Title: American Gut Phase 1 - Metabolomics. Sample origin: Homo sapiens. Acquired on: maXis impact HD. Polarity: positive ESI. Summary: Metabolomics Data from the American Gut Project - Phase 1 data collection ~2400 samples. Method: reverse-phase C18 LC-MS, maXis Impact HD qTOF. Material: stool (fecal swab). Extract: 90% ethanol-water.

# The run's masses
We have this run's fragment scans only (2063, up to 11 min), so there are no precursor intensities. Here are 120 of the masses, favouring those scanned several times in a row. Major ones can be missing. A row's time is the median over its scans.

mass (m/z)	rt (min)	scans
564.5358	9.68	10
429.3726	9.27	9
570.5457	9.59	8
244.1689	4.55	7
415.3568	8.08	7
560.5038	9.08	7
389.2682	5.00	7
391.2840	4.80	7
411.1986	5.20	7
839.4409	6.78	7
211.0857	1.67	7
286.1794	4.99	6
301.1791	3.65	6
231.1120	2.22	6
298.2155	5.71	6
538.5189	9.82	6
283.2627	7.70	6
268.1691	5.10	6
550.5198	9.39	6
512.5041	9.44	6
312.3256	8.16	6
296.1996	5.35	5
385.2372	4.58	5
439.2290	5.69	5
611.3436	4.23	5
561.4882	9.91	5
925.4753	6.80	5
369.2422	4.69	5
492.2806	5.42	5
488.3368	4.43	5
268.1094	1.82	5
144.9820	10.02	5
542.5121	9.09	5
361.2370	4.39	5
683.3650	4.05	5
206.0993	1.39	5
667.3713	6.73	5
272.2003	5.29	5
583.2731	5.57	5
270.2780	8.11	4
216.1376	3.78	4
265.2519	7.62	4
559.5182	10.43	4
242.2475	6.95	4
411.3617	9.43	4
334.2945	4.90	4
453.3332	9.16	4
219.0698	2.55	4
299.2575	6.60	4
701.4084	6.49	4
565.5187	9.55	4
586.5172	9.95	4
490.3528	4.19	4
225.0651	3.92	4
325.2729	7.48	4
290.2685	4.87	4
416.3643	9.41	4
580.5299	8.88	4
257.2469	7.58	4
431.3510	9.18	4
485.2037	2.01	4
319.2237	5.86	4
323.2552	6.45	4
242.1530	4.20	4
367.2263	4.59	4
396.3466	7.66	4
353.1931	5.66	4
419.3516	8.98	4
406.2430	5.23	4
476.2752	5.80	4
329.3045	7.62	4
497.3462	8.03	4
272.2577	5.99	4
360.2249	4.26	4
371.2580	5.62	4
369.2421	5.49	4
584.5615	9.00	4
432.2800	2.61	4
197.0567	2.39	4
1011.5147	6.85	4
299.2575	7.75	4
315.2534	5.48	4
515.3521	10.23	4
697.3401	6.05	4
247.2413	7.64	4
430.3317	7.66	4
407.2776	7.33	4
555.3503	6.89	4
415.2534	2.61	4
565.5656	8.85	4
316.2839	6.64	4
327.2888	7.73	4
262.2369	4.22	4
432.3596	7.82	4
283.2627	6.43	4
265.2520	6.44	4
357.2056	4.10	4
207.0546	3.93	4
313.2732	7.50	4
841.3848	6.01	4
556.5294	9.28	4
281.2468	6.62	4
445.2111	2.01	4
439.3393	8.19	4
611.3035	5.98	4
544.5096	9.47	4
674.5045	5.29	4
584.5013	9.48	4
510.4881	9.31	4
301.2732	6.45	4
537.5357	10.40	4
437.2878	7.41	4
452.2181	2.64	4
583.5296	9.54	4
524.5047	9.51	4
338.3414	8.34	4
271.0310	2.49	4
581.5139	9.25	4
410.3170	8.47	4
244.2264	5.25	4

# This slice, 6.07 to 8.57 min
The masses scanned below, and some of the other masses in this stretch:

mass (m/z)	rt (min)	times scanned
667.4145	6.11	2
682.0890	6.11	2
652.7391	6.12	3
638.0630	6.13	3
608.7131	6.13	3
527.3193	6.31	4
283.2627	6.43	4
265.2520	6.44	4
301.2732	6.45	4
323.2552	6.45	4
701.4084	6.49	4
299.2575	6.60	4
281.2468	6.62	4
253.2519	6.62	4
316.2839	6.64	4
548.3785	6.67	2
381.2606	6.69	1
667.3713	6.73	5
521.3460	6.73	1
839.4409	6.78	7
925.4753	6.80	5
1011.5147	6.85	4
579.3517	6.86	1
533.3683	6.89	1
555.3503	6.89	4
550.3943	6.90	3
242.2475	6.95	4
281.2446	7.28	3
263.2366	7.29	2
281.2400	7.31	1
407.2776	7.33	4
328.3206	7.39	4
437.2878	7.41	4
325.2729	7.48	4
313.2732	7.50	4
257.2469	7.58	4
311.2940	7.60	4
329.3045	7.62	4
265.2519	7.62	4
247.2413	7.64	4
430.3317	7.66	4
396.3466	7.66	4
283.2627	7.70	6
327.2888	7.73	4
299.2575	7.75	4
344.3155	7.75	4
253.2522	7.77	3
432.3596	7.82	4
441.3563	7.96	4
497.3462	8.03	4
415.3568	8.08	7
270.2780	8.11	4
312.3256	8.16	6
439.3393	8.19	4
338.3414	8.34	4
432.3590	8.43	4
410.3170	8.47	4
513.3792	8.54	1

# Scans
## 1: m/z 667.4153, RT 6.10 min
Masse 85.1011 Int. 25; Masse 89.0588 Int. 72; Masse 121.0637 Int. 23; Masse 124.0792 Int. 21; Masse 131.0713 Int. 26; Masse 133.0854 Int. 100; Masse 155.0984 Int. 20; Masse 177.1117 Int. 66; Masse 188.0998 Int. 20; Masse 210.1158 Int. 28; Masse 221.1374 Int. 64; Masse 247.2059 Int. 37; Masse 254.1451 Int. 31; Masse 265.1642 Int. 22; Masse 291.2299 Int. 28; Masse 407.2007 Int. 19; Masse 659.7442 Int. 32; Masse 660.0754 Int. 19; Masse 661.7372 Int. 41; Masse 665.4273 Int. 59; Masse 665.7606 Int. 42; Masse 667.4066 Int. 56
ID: By mass alone: 133.0854 C6H13O3+, 89.0588 C4H9O2+, 85.1011 C6H13+. Commonly read as 133.0854 (polyethylene glycol unit), 89.0588 (polyethylene glycol unit), though other structures fit. Formula: undetermined. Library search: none.

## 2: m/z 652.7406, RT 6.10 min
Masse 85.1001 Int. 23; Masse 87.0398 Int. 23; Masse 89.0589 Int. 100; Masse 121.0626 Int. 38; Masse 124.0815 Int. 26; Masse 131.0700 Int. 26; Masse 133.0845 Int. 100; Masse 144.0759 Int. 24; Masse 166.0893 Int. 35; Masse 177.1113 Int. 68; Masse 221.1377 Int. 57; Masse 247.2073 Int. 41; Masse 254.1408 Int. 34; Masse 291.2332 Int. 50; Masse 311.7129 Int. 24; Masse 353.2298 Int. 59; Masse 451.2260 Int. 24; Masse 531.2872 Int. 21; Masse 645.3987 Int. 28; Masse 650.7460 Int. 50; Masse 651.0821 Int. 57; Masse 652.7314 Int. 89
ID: By mass alone: 144.0759 C5H10N3O2+, 131.0700 C6H11O3+, 89.0589 C4H9O2+. Commonly read as 89.0589 (polyethylene glycol unit), though other structures fit. Formula: undetermined. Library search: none.

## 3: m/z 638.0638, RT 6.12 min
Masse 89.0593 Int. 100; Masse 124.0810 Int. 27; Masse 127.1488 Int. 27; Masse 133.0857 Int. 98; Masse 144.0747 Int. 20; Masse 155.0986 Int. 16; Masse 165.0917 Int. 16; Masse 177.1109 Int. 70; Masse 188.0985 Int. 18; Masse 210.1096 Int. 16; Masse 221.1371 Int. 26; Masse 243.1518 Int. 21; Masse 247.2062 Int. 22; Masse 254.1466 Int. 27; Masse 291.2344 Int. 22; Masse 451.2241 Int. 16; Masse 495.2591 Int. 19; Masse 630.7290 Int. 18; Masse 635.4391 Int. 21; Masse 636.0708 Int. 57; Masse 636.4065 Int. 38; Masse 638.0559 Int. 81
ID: By mass alone: 133.0857 C6H13O3+, 89.0593 C4H9O2+. Commonly read as 133.0857 (polyethylene glycol unit), 89.0593 (polyethylene glycol unit), though other structures fit. Formula: undetermined. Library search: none.

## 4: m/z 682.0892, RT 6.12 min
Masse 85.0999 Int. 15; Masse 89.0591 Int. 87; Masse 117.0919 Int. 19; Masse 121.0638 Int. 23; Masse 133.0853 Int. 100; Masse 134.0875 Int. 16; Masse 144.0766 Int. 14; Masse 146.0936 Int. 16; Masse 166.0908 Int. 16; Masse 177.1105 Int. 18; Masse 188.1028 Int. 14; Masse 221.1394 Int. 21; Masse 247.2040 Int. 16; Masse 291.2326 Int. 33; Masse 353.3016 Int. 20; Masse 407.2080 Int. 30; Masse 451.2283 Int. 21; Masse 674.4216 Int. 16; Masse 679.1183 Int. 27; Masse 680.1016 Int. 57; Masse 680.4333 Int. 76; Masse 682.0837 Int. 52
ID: By mass alone: 89.0591 C4H9O2+. Commonly read as 89.0591 (polyethylene glycol unit), though other structures fit. Formula: undetermined. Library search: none.

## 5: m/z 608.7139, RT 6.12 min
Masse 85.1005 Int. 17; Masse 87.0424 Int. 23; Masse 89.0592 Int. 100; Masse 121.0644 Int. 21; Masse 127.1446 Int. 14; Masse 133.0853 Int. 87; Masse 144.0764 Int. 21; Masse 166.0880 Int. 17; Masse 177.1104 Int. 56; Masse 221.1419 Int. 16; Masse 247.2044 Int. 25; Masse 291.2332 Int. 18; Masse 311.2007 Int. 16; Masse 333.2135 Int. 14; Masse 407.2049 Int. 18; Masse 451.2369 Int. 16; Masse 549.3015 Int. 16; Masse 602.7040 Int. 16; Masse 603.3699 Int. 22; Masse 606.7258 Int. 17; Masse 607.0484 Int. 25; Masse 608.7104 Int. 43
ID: By mass alone: 144.0764 C5H10N3O2+, 121.0644 C8H9O+, 89.0592 C4H9O2+, 85.1005 C6H13+. Commonly read as 89.0592 (polyethylene glycol unit), though other structures fit. Formula: undetermined. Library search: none.

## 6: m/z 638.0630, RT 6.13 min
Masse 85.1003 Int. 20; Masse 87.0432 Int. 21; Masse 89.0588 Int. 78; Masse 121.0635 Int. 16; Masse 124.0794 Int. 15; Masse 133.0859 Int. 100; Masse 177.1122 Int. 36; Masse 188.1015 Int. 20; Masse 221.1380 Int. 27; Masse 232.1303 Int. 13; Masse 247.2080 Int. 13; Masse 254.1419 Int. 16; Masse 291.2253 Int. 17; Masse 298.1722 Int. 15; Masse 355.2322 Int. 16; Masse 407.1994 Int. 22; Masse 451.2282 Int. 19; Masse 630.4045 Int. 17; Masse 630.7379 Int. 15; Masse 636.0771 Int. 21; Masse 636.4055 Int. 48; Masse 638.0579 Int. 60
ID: By mass alone: 133.0859 C6H13O3+, 89.0588 C4H9O2+, 87.0432 C4H7O2+, 85.1003 C6H13+. Commonly read as 133.0859 (polyethylene glycol unit), 89.0588 (polyethylene glycol unit), though other structures fit. Formula: undetermined. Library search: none.

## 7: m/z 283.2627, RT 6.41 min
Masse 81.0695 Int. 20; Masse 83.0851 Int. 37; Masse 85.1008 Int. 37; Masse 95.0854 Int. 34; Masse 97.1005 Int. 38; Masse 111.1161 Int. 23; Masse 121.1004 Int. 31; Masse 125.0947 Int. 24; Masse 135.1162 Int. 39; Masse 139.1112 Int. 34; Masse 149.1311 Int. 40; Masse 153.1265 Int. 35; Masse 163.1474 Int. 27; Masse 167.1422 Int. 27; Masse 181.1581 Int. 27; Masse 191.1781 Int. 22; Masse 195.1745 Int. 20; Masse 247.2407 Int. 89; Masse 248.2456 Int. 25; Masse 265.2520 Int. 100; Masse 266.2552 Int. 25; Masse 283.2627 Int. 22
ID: Ion formula C18H35O2+; adduct and structure open. Estimated probability 1.00.
Peak formulas, by exact mass:
  283.2627 = C18H35O2+ precursor
  265.2520 = C18H33O+
  247.2407 = C18H31+
  195.1745 = C13H23O+
  181.1581 = C12H21O+
  167.1422 = C11H19O+
  153.1265 = C10H17O+
  149.1311 = C11H17+
  139.1112 = C9H15O+
  135.1162 = C10H15+
  125.0947 = C8H13O+
  121.1004 = C9H13+
  111.1161 = C8H15+
  97.1005 = C7H13+
  95.0854 = C7H11+
  85.1008 = C6H13+
  83.0851 = C6H11+
  81.0695 = C6H9+

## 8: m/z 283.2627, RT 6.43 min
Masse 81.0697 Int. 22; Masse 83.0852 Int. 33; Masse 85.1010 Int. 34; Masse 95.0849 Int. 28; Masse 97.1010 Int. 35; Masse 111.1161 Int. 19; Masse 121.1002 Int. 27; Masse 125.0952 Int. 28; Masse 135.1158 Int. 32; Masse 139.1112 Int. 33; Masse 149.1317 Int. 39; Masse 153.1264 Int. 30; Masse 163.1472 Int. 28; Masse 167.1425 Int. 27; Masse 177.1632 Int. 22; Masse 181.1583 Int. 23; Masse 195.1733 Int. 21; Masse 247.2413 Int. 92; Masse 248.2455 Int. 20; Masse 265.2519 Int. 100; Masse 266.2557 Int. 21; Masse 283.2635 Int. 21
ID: Ion formula C18H35O2+; adduct and structure open. Estimated probability 1.00.
Peak formulas, by exact mass:
  283.2635 = C18H35O2+ precursor
  265.2519 = C18H33O+
  247.2413 = C18H31+
  195.1733 = C13H23O+
  181.1583 = C12H21O+
  167.1425 = C11H19O+
  153.1264 = C10H17O+
  149.1317 = C11H17+
  139.1112 = C9H15O+
  135.1158 = C10H15+
  125.0952 = C8H13O+
  121.1002 = C9H13+
  111.1161 = C8H15+
  97.1010 = C7H13+
  95.0849 = C7H11+
  85.1010 = C6H13+
  83.0852 = C6H11+
  81.0697 = C6H9+

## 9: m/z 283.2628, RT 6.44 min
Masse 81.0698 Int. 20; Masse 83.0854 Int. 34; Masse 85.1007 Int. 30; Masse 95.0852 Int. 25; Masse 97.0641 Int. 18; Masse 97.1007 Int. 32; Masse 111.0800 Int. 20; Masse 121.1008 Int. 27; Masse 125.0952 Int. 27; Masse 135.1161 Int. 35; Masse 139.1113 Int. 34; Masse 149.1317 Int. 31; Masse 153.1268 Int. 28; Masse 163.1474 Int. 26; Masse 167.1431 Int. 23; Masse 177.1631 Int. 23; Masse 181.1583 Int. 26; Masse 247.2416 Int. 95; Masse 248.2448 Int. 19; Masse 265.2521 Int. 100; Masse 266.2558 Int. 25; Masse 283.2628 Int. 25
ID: Ion formula C18H35O2+; adduct and structure open. Estimated probability 1.00.
Peak formulas, by exact mass:
  283.2628 = C18H35O2+ precursor
  265.2521 = C18H33O+
  247.2416 = C18H31+
  181.1583 = C12H21O+
  167.1431 = C11H19O+
  153.1268 = C10H17O+
  149.1317 = C11H17+
  139.1113 = C9H15O+
  135.1161 = C10H15+
  125.0952 = C8H13O+
  121.1008 = C9H13+
  111.0800 = C7H11O+
  97.1007 = C7H13+
  97.0641 = C6H9O+
  95.0852 = C7H11+
  85.1007 = C6H13+
  83.0854 = C6H11+
  81.0698 = C6H9+

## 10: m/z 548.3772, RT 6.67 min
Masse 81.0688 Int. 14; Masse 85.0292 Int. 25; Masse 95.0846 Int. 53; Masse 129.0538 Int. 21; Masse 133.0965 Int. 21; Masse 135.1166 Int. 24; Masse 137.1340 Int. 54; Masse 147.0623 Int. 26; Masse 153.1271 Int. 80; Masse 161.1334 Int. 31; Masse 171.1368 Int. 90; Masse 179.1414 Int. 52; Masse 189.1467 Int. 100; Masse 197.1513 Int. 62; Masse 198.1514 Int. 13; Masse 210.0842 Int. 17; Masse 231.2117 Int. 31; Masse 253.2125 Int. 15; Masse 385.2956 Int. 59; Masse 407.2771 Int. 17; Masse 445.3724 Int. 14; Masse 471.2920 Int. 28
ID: By mass alone: 153.1271 C10H17O+, 135.1166 C10H15+, 133.0965 C5H13N2O2+, 95.0846 C7H11+. Formula: undetermined. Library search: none.

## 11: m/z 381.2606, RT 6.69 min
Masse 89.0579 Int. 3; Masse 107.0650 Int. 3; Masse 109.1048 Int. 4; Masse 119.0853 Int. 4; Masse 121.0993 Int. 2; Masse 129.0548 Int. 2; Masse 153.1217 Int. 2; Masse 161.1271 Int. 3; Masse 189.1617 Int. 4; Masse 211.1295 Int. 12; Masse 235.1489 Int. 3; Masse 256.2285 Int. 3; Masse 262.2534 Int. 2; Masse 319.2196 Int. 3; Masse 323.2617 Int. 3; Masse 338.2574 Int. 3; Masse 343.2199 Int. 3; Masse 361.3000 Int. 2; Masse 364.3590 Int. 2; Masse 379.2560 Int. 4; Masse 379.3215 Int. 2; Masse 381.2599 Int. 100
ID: Best ion formula, uncertain: C20H38NaO5+.

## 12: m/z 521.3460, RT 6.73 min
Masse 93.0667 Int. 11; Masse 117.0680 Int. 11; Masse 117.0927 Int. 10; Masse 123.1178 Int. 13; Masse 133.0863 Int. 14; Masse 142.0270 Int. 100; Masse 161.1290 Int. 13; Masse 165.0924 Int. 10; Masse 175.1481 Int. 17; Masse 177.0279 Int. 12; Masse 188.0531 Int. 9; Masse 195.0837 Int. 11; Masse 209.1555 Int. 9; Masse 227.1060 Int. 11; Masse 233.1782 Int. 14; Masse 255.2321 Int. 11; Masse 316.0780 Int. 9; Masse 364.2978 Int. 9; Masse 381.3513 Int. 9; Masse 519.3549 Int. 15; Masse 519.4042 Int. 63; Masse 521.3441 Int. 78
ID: By mass alone: 133.0863 C6H13O3+. Formula: undetermined. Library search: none.

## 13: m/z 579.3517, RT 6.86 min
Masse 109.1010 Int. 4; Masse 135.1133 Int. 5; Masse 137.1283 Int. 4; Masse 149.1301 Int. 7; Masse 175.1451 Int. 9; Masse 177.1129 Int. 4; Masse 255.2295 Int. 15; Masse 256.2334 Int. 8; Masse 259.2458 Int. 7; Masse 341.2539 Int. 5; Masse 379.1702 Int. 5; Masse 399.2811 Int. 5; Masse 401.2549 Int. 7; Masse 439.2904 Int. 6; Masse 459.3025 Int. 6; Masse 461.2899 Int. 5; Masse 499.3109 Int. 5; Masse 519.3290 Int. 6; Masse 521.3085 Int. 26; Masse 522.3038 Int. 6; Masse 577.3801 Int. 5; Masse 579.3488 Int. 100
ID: Mass differences fit C2H4O2 to 519.3290. By mass alone: 109.1010 C8H13+. Formula: undetermined. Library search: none.

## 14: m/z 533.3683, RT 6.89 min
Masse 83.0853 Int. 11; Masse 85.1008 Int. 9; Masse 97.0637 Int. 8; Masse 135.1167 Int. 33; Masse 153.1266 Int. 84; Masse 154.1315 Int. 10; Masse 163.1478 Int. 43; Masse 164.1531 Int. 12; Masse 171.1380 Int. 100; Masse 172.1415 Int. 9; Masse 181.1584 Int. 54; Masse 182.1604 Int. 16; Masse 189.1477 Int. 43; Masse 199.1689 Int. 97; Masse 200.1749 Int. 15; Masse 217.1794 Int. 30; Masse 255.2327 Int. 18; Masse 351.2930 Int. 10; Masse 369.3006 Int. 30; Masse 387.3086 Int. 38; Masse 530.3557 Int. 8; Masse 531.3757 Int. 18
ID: Tentatively CCCCCCCCCC(CC(=O)OC(CCCCCCC)CC(=O)O)OC1OC(C)C(O)C(O)C1O or a related isomer (C28H52O9, [M+H]+). Estimated probability 0.52.
Peak formulas, by exact mass:
  387.3086 = C22H43O5+
  369.3006 = C22H41O4+
  217.1794 = C12H25O3+
  199.1689 = C12H23O2+
  189.1477 = C10H21O3+
  181.1584 = C12H21O+
  171.1380 = C10H19O2+
  163.1478 = C12H19+
  153.1266 = C10H17O+
  135.1167 = C10H15+
  97.0637 = C6H9O+
  85.1008 = C6H13+
  83.0853 = C6H11+
Structure candidates for C28H52O9 [M+H]+, most likely first:
  26% CCCCCCCCCC(CC(=O)OC(CCCCCCC)CC(=O)O)OC1OC(C)C(O)C(O)C1O
  18% CCCCCCCCCC(CC(=O)O)OC(=O)CC(CCCCCCC)OC1OC(C)C(O)C(O)C1O
  56% something else

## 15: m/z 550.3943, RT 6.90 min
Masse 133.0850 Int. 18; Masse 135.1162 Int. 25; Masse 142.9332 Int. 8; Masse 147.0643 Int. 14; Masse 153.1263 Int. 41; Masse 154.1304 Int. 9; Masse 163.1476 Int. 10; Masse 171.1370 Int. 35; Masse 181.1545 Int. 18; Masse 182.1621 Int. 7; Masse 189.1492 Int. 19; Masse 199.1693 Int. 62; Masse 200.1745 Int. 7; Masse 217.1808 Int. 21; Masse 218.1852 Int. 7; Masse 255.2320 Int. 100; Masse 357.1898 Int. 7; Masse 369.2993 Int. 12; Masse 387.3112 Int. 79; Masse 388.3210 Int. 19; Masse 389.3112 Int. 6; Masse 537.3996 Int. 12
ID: Elutes with scan 14, and together they fit one molecule, C28H52O9, as [M+H]+ there and [M+NH4]+ here. So this ion is probably C28H56NO9+.
Peak formulas, by exact mass:
  388.3210 = C25H42NO2+
  369.2993 = C22H41O4+
  255.2320 = C16H31O2+
  217.1808 = C15H23N+•
  199.1693 = C12H23O2+
  171.1370 = C10H19O2+
  163.1476 = C12H19+
  153.1263 = C10H17O+
  147.0643 = C6H11O4+
  135.1162 = C10H15+
  133.0850 = C6H13O3+

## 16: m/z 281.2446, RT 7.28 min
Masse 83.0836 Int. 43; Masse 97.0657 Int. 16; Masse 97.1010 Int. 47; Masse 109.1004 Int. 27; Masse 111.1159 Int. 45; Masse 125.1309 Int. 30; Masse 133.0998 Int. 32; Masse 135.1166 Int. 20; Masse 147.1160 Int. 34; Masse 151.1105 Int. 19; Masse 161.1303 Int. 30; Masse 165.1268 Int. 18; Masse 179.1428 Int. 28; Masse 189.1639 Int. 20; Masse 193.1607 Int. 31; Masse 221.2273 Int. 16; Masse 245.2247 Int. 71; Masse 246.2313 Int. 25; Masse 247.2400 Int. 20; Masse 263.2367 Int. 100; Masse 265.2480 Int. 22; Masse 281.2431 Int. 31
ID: By mass alone: 111.1159 C8H15+. Formula: undetermined. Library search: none.

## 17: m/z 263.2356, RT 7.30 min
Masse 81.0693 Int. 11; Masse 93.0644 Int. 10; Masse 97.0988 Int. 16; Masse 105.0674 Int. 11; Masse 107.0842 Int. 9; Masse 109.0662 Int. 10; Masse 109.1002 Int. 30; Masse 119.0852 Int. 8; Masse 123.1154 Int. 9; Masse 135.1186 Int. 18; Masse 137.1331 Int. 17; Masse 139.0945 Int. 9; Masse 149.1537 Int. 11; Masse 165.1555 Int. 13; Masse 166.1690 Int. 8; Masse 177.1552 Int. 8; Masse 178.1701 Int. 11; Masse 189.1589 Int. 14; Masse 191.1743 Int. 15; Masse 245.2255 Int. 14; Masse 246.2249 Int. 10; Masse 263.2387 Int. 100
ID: Mass differences fit H2O to 245.2255. By mass alone: 119.0852 C9H11+, 109.1002 C8H13+, 81.0693 C6H9+. Formula: undetermined. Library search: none.

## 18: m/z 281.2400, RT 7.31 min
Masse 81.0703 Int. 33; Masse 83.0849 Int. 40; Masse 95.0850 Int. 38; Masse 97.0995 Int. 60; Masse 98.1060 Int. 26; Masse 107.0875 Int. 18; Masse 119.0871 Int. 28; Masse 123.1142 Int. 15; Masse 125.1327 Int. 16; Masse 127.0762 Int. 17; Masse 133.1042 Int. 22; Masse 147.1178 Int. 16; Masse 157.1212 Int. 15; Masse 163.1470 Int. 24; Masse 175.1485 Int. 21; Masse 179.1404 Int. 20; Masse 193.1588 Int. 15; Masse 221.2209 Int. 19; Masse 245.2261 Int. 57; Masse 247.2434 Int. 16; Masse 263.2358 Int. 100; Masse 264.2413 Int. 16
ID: By mass alone: 81.0703 C6H9+. Formula: undetermined. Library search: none.

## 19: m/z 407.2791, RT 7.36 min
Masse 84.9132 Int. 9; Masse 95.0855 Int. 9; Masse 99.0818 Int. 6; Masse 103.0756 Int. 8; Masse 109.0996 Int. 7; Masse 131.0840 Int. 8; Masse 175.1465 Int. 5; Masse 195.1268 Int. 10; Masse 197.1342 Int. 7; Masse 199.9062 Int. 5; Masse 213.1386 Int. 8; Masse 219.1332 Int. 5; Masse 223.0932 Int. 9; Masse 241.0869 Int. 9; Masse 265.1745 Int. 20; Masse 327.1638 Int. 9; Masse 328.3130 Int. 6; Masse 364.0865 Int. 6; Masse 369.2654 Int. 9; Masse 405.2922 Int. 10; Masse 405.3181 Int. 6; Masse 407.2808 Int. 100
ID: By mass alone: 103.0756 C5H11O2+, 95.0855 C7H11+. Formula: undetermined. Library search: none.

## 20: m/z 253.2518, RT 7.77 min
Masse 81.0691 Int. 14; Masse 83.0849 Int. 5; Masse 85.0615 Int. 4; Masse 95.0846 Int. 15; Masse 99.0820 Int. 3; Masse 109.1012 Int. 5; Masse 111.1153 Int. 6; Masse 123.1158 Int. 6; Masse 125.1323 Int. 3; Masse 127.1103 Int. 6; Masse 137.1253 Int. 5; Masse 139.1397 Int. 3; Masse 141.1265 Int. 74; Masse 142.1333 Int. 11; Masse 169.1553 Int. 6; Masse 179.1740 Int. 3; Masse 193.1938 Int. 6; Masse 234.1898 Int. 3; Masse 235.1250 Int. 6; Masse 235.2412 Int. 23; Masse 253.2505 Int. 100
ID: Ion C17H33O+, likely [M+H]+ of C17H32O; structure open. Estimated probability 0.87.
Peak formulas, by exact mass:
  253.2505 = C17H33O+ precursor
  235.2412 = C17H31+
  193.1938 = C14H25+
  141.1265 = C9H17O+
  125.1323 = C9H17+
  123.1158 = C9H15+
  109.1012 = C8H13+
  95.0846 = C7H11+
  83.0849 = C6H11+
  81.0691 = C6H9+

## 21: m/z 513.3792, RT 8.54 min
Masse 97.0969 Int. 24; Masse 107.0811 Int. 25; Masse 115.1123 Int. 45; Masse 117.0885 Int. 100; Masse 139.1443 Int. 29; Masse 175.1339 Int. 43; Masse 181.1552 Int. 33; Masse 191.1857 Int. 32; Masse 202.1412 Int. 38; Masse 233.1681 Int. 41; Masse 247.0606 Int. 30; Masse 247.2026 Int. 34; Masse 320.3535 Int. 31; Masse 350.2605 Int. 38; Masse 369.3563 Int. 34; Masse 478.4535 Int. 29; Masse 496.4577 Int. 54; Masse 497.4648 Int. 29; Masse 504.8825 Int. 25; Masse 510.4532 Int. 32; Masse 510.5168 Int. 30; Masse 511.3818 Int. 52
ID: By mass alone: 107.0811 C3H11N2O2+. Formula: undetermined. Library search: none.

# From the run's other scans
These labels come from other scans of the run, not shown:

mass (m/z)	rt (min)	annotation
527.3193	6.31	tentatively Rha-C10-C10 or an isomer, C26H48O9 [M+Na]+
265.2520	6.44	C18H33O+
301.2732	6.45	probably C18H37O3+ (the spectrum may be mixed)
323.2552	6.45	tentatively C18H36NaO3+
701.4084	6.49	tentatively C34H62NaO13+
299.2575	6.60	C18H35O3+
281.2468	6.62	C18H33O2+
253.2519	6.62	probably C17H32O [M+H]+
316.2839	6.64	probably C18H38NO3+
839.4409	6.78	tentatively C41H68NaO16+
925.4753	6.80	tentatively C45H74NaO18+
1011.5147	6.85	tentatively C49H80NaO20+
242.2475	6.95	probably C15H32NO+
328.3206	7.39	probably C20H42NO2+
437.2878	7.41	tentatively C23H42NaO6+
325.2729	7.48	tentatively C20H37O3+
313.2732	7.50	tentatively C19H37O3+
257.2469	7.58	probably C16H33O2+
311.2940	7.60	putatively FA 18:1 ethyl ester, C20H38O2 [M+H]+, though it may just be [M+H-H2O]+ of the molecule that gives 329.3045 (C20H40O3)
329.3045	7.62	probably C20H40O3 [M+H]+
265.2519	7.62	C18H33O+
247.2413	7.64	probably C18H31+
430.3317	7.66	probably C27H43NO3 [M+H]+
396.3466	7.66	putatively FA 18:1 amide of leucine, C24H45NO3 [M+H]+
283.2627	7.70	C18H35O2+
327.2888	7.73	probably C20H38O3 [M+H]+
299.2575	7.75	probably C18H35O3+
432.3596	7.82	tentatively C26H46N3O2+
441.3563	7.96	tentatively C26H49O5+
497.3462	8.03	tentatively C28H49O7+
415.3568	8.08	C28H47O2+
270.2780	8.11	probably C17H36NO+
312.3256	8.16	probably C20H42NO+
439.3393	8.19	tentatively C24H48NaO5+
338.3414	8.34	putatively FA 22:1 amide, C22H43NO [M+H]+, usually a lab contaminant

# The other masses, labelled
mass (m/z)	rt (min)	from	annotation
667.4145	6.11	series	probably an ethoxylated polymer, one of a series with steps of C2H4O
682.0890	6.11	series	probably an ethoxylated polymer, one of a series with steps of C2H4O
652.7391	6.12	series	probably an ethoxylated polymer, one of a series with steps of C2H4O
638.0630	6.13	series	probably an ethoxylated polymer, one of a series with steps of C2H4O
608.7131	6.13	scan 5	unlabelled
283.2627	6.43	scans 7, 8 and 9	C18H35O2+
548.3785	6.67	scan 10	unlabelled
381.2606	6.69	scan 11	tentatively C20H38NaO5+
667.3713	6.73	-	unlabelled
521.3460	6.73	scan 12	unlabelled
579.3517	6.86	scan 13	unlabelled
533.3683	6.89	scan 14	tentatively CCCCCCCCCC(CC(=O)OC(CCCCCCC)CC(=O)O)OC1OC(C)C(O)C(O)C1O or an isomer, C28H52O9 [M+H]+
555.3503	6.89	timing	probably [M+Na]+ of the molecule that gives 533.3683 (C28H52O9)
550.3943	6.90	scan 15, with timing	probably [M+NH4]+ of the molecule that gives 533.3683 (C28H52O9)
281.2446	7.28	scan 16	unlabelled
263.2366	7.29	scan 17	unlabelled
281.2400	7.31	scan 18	unlabelled
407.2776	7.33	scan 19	unlabelled
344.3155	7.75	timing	probably [M+NH4]+ of the molecule that gives 327.2888 (C20H38O3)
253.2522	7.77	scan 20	probably C17H32O [M+H]+
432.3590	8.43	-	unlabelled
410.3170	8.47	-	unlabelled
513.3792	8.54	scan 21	unlabelled

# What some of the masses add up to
- At 6.89 min, 3 masses probably come from one molecule, tentatively CCCCCCCCCC(CC(=O)OC(CCCCCCC)CC(=O)O)OC1OC(C)C(O)C(O)C1O or an isomer (C28H52O9): 533.3683 [M+H]+, 555.3503 [M+Na]+ and 550.3943 [M+NH4]+.
- At 7.73 min, 2 masses probably come from one molecule, C20H38O3: 327.2888 [M+H]+ and 344.3155 [M+NH4]+.